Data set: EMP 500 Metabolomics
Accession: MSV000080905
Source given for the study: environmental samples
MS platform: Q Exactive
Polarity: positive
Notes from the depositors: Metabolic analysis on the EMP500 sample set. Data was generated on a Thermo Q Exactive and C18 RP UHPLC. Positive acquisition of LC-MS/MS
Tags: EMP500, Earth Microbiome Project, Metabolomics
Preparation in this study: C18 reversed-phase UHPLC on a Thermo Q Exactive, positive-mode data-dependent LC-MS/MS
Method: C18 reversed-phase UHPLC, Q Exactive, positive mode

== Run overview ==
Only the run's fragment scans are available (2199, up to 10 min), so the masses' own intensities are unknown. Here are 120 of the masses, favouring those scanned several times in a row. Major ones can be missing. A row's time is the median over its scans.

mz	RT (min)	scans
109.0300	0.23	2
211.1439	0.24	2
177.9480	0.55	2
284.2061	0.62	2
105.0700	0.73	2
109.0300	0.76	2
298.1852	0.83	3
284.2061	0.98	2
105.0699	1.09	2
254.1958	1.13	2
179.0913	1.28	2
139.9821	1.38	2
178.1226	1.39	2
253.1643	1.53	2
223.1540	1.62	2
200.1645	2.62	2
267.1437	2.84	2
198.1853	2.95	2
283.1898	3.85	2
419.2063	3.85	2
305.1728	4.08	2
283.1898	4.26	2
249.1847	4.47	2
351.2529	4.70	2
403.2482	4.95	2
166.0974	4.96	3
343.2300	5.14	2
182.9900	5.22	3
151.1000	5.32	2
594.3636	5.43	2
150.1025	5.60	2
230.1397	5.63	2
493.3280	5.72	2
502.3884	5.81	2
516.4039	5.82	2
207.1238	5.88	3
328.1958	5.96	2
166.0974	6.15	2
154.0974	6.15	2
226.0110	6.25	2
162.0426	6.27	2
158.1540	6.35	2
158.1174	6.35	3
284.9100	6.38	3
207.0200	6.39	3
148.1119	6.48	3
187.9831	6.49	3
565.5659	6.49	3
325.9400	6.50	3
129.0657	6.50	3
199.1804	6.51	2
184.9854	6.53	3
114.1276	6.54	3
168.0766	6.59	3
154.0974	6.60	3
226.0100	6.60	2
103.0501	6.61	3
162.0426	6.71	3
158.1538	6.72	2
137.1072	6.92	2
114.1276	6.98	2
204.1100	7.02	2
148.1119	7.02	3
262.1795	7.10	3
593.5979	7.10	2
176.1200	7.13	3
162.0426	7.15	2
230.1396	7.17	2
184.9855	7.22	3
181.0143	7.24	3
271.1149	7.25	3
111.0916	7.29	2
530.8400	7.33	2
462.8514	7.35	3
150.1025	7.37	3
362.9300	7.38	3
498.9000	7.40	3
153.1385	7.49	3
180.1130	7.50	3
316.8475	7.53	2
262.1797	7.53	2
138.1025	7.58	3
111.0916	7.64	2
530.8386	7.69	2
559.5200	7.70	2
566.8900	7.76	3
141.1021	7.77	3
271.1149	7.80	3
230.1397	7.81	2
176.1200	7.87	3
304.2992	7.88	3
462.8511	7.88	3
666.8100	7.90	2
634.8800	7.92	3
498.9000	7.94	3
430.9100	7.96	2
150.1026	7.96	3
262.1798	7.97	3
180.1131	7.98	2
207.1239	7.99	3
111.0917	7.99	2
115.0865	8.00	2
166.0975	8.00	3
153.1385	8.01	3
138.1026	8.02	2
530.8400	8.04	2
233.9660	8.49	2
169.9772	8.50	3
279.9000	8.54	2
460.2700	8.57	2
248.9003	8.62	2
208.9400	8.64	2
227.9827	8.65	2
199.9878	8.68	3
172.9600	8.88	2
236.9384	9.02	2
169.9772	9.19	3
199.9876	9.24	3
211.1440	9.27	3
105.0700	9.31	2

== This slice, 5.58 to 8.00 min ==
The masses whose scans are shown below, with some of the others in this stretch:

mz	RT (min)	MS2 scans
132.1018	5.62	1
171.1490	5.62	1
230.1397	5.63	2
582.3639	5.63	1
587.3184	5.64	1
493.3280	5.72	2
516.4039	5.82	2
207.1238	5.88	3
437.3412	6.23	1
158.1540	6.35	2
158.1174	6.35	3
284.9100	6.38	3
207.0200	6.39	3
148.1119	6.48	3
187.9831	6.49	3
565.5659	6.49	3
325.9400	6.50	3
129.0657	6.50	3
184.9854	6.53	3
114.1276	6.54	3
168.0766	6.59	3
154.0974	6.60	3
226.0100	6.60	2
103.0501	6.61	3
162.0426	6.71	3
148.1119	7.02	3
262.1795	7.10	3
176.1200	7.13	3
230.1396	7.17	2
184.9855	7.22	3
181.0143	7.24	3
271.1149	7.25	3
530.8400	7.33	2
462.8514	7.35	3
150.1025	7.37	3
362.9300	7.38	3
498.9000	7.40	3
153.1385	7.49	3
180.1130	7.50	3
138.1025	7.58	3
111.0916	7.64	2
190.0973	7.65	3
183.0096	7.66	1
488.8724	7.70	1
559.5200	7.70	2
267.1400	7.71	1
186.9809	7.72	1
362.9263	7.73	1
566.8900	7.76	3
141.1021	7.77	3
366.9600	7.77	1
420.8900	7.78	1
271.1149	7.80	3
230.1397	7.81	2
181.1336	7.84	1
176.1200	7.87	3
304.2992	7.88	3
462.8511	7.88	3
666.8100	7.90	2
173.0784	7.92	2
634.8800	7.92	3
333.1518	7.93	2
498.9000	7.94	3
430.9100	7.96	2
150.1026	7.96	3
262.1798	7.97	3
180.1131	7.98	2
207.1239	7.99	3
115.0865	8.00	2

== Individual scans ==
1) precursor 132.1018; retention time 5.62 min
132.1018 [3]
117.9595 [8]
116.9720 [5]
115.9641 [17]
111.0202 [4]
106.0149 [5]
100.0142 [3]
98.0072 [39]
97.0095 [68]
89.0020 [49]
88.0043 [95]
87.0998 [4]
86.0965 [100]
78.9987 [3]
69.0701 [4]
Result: [M+H]+ of C6H13NO2; a weak lead is Leucine, CC(C)CC(N)C(=O)O or something close to it. Much of the strong signal is not assigned to this ion.

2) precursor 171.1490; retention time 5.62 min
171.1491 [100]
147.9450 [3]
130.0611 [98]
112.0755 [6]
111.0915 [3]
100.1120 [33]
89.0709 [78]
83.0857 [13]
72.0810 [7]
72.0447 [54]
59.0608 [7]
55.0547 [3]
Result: Ion C9H19N2O+, likely [M+H]+ of C9H18N2O; structure open.
Fragment ions:
59.0608 C2H7N2+
72.0447 C3H6NO+ (C6H13N lost)
72.0810 C4H10N+ (C5H9NO lost)
83.0857 C6H11+ (C3H8N2O lost)
89.0709 C3H9N2O+ (C6H10 lost)
100.1120 C6H14N+ (C3H5NO lost)
112.0755 C6H10NO+ (C3H9N lost)
171.1491 C9H19N2O+ precursor

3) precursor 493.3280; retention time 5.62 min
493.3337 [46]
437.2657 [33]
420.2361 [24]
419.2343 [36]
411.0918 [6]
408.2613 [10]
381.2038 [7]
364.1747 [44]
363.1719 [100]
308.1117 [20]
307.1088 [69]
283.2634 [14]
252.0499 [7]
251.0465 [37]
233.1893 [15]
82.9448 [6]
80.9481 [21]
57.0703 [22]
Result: The ion is C30H46NaO4+. Another ion of the same compound would help confirm this. Much of the strong signal is not assigned to this ion.

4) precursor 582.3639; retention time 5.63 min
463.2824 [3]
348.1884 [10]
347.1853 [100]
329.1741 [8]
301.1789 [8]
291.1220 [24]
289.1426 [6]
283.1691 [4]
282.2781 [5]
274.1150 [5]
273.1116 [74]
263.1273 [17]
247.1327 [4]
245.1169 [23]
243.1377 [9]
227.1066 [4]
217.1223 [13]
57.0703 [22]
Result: Ion C31H52NO9+, likely [M+NH4]+ of C31H48O9; structure open. Another ion of the same compound would help confirm this.
Fragment ions:
57.0703 C4H9+
217.1223 C14H17O2+
227.1066 C15H15O2+
243.1377 C16H19O2+
245.1169 C15H17O3+
263.1273 C15H19O4+
273.1116 C16H17O4+
282.2781 C18H36NO+
289.1426 C17H21O4+
291.1220 C16H19O5+
301.1789 C19H25O3+
347.1853 C20H27O5+

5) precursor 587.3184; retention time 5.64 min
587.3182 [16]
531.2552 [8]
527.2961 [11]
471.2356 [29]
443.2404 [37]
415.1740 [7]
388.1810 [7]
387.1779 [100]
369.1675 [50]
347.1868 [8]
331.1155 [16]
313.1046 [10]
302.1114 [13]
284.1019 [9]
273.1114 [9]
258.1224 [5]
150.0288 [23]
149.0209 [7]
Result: Comes out with scan 4, and together they fit one molecule, C31H48O9, as [M+NH4]+ there and [M+Na]+ here. The ion is then C31H48NaO9+.
Fragment ions:
149.0209 C6H6NaO3+
302.1114 C15H19NaO5+•
313.1046 C16H18NaO5+
347.1868 C20H27O5+
369.1675 C20H26NaO5+
415.1740 C21H28NaO7+
471.2356 C25H36NaO7+
527.2961 C29H44NaO7+ (C2H4O2 lost)
531.2552 C27H40NaO9+ (C4H8 lost)
587.3182 C31H48NaO9+ precursor

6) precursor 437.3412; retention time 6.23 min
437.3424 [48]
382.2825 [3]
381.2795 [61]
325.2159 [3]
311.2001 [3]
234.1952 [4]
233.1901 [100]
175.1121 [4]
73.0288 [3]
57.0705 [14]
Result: The ion is C30H45O2+.
Ranked candidates for C30H44O2 [M+H]+:
COc1c(C(C)(C)C)cc(C=C2C=C(C(C)(C)C)C(=O)C(C(C)(C)C)=C2)cc1C(C)(C)C 0.17
CC(C)(C)c1cc(C=Cc2cc(C(C)(C)C)c(O)c(C(C)(C)C)c2)cc(C(C)(C)C)c1O 0.10
other 0.73
Fragment ions:
57.0705 C4H9+
233.1901 C16H25O+
381.2795 C26H37O2+ (C4H8 lost)
437.3424 C30H45O2+ precursor

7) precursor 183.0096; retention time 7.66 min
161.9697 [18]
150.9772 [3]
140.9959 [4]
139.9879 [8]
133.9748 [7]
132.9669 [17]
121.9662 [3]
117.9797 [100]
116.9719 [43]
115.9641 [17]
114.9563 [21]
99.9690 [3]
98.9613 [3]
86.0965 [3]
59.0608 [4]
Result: Likely inorganic or metal-containing ion.

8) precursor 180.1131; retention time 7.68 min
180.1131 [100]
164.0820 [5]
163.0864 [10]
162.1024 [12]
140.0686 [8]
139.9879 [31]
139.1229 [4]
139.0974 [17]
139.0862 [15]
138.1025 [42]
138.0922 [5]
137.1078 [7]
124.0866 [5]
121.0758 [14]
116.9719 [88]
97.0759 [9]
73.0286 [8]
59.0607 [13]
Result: Ion C9H14N3O+, likely [M+H]+ of C9H13N3O; structure open.

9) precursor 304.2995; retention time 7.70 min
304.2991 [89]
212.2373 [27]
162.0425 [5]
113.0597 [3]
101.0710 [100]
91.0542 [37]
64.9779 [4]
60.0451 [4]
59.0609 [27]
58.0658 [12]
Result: The ion is C21H38N+.

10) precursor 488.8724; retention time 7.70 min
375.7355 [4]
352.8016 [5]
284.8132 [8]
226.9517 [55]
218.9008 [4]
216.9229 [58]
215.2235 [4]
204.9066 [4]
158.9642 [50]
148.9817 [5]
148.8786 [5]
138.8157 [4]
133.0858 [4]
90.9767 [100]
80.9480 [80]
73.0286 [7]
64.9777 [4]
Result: Likely inorganic or metal-containing ion.

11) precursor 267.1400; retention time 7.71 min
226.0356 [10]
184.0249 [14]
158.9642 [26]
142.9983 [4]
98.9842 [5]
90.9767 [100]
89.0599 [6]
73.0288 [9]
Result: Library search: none. No confident formula. By mass alone: 89.0599 C4H9O2+, 73.0288 C3H5O2+.

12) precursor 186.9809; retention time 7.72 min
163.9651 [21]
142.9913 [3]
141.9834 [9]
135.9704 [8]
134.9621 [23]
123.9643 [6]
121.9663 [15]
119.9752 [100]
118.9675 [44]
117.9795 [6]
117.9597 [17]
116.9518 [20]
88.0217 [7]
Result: Likely inorganic or metal-containing ion.

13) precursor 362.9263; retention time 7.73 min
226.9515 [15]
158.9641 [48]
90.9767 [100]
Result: Likely salt cluster ion.

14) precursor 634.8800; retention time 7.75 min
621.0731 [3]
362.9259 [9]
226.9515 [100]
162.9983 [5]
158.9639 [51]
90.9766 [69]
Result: Likely salt cluster ion.

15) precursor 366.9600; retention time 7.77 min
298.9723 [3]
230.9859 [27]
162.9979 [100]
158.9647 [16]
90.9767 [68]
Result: Likely inorganic or metal-containing ion.

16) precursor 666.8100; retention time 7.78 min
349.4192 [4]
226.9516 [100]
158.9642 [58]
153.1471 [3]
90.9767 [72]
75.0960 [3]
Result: Likely inorganic or metal-containing ion.

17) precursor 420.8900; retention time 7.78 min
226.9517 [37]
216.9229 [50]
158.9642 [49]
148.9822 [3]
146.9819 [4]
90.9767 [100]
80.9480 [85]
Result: Likely inorganic or metal-containing ion.

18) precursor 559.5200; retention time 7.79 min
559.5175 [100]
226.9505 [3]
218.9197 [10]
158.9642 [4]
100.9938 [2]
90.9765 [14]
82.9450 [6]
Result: Likely inorganic or metal-containing ion.

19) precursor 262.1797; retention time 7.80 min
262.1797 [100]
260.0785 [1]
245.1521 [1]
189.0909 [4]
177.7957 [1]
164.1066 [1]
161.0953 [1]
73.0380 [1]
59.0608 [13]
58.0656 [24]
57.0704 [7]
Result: The ion is C16H24NO2+. A better scan would help confirm this.
Fragment ions:
57.0704 C4H9+
58.0656 C3H8N+
161.0953 C11H13O+
164.1066 C10H14NO+ (C6H10O lost)
189.0909 C12H13O2+ (C4H11N lost)
245.1521 C16H21O2+ (NH3 lost)
262.1797 C16H24NO2+ precursor

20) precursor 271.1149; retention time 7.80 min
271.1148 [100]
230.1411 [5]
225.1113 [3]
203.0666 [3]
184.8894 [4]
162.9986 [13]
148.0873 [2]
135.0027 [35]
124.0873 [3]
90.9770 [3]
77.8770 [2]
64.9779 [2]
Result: Likely inorganic or metal-containing ion. A better scan would help confirm this.

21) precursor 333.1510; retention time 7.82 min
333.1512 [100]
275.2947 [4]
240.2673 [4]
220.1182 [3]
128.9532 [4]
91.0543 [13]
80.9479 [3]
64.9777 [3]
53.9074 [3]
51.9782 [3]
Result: The ion is C13H26NaO8+. Another ion of the same compound would help confirm this.

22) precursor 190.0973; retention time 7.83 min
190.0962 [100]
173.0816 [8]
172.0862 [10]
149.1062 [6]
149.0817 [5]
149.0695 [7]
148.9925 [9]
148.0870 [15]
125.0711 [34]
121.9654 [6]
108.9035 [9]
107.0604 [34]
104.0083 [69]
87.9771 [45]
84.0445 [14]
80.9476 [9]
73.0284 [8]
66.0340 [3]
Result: Best ion formula, uncertain: C10H12N3O+.

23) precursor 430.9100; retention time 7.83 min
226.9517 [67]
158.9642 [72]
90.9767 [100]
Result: Likely salt cluster ion.

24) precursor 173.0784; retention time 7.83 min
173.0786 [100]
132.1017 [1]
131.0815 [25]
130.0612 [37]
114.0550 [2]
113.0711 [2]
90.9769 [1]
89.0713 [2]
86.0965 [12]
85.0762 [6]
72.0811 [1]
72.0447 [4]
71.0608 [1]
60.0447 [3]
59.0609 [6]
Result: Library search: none. No confident formula. By mass alone: 131.0815 C5H11N2O2+, 114.0550 C5H8NO2+, 113.0711 C5H9N2O+.

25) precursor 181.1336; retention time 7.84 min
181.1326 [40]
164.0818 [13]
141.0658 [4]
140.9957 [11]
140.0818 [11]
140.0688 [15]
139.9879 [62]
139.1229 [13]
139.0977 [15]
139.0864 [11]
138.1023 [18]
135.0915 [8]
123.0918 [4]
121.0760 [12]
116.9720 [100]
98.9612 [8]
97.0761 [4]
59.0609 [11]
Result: Best ion formula, uncertain: C10H17N2O+. This spectrum alone may not be enough to confirm it. Much of the strong signal is not assigned to this ion.

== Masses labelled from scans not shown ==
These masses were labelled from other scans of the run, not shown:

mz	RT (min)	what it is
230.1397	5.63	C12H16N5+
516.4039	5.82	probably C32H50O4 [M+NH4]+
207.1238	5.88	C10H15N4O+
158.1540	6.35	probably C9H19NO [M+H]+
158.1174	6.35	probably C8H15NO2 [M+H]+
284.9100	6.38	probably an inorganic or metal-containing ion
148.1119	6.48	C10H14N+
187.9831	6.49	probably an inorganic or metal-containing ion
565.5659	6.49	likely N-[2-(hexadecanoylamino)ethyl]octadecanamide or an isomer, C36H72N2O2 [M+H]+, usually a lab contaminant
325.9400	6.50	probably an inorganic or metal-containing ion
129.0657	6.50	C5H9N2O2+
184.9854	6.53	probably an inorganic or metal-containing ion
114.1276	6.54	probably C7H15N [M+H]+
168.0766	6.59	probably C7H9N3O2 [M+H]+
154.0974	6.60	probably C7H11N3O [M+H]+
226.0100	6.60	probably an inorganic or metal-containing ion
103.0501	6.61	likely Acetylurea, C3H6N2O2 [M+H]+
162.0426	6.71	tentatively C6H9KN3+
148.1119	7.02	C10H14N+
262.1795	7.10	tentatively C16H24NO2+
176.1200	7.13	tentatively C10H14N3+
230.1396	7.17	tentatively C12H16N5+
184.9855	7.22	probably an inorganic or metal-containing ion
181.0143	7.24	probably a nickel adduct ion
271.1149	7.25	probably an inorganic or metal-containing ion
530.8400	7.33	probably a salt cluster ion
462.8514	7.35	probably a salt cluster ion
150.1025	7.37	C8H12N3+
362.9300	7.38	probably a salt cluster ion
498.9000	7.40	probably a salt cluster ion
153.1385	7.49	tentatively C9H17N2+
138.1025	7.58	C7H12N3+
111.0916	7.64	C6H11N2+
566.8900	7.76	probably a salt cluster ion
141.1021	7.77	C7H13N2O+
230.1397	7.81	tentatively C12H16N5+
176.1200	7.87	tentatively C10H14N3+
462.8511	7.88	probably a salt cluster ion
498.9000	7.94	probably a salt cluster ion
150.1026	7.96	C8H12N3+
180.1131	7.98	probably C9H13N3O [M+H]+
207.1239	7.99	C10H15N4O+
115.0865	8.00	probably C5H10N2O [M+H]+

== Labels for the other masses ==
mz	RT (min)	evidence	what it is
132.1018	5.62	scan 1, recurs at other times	tentatively Leucine or an isomer, C6H13NO2 [M+H]+ (the spectrum may be mixed) (perhaps background, or a peak's tail)
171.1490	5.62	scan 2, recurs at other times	probably C9H18N2O [M+H]+ (perhaps background, or a peak's tail)
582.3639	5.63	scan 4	probably C31H48O9 [M+NH4]+
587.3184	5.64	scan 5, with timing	probably [M+Na]+ of the molecule that gives 582.3639 (C31H48O9)
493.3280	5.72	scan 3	probably C30H46NaO4+ (the spectrum may be mixed)
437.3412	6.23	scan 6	C30H45O2+
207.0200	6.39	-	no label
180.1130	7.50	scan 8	probably C9H13N3O [M+H]+
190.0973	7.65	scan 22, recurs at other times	tentatively C10H12N3O+ (perhaps background, or a peak's tail)
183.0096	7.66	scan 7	probably an inorganic or metal-containing ion
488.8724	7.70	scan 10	probably an inorganic or metal-containing ion
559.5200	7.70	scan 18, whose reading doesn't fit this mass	no label
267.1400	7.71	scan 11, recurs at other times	no label (perhaps background, or a peak's tail)
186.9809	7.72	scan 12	probably an inorganic or metal-containing ion
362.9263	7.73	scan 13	probably a salt cluster ion
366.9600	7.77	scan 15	probably an inorganic or metal-containing ion
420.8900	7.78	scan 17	probably an inorganic or metal-containing ion
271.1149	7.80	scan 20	probably an inorganic or metal-containing ion
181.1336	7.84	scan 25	tentatively C10H17N2O+ (the spectrum may be mixed)
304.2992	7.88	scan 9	probably C21H38N+
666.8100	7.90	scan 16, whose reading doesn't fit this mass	no label
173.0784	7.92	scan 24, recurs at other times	no label (perhaps background, or a peak's tail)
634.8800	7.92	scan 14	probably a salt cluster ion
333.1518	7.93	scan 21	probably C13H26NaO8+
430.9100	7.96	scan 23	probably a salt cluster ion
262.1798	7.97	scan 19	probably C16H24NO2+

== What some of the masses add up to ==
- At 5.63 min, 2 masses probably come from one molecule, C31H48O9: 582.3639 [M+NH4]+ and 587.3184 [M+Na]+.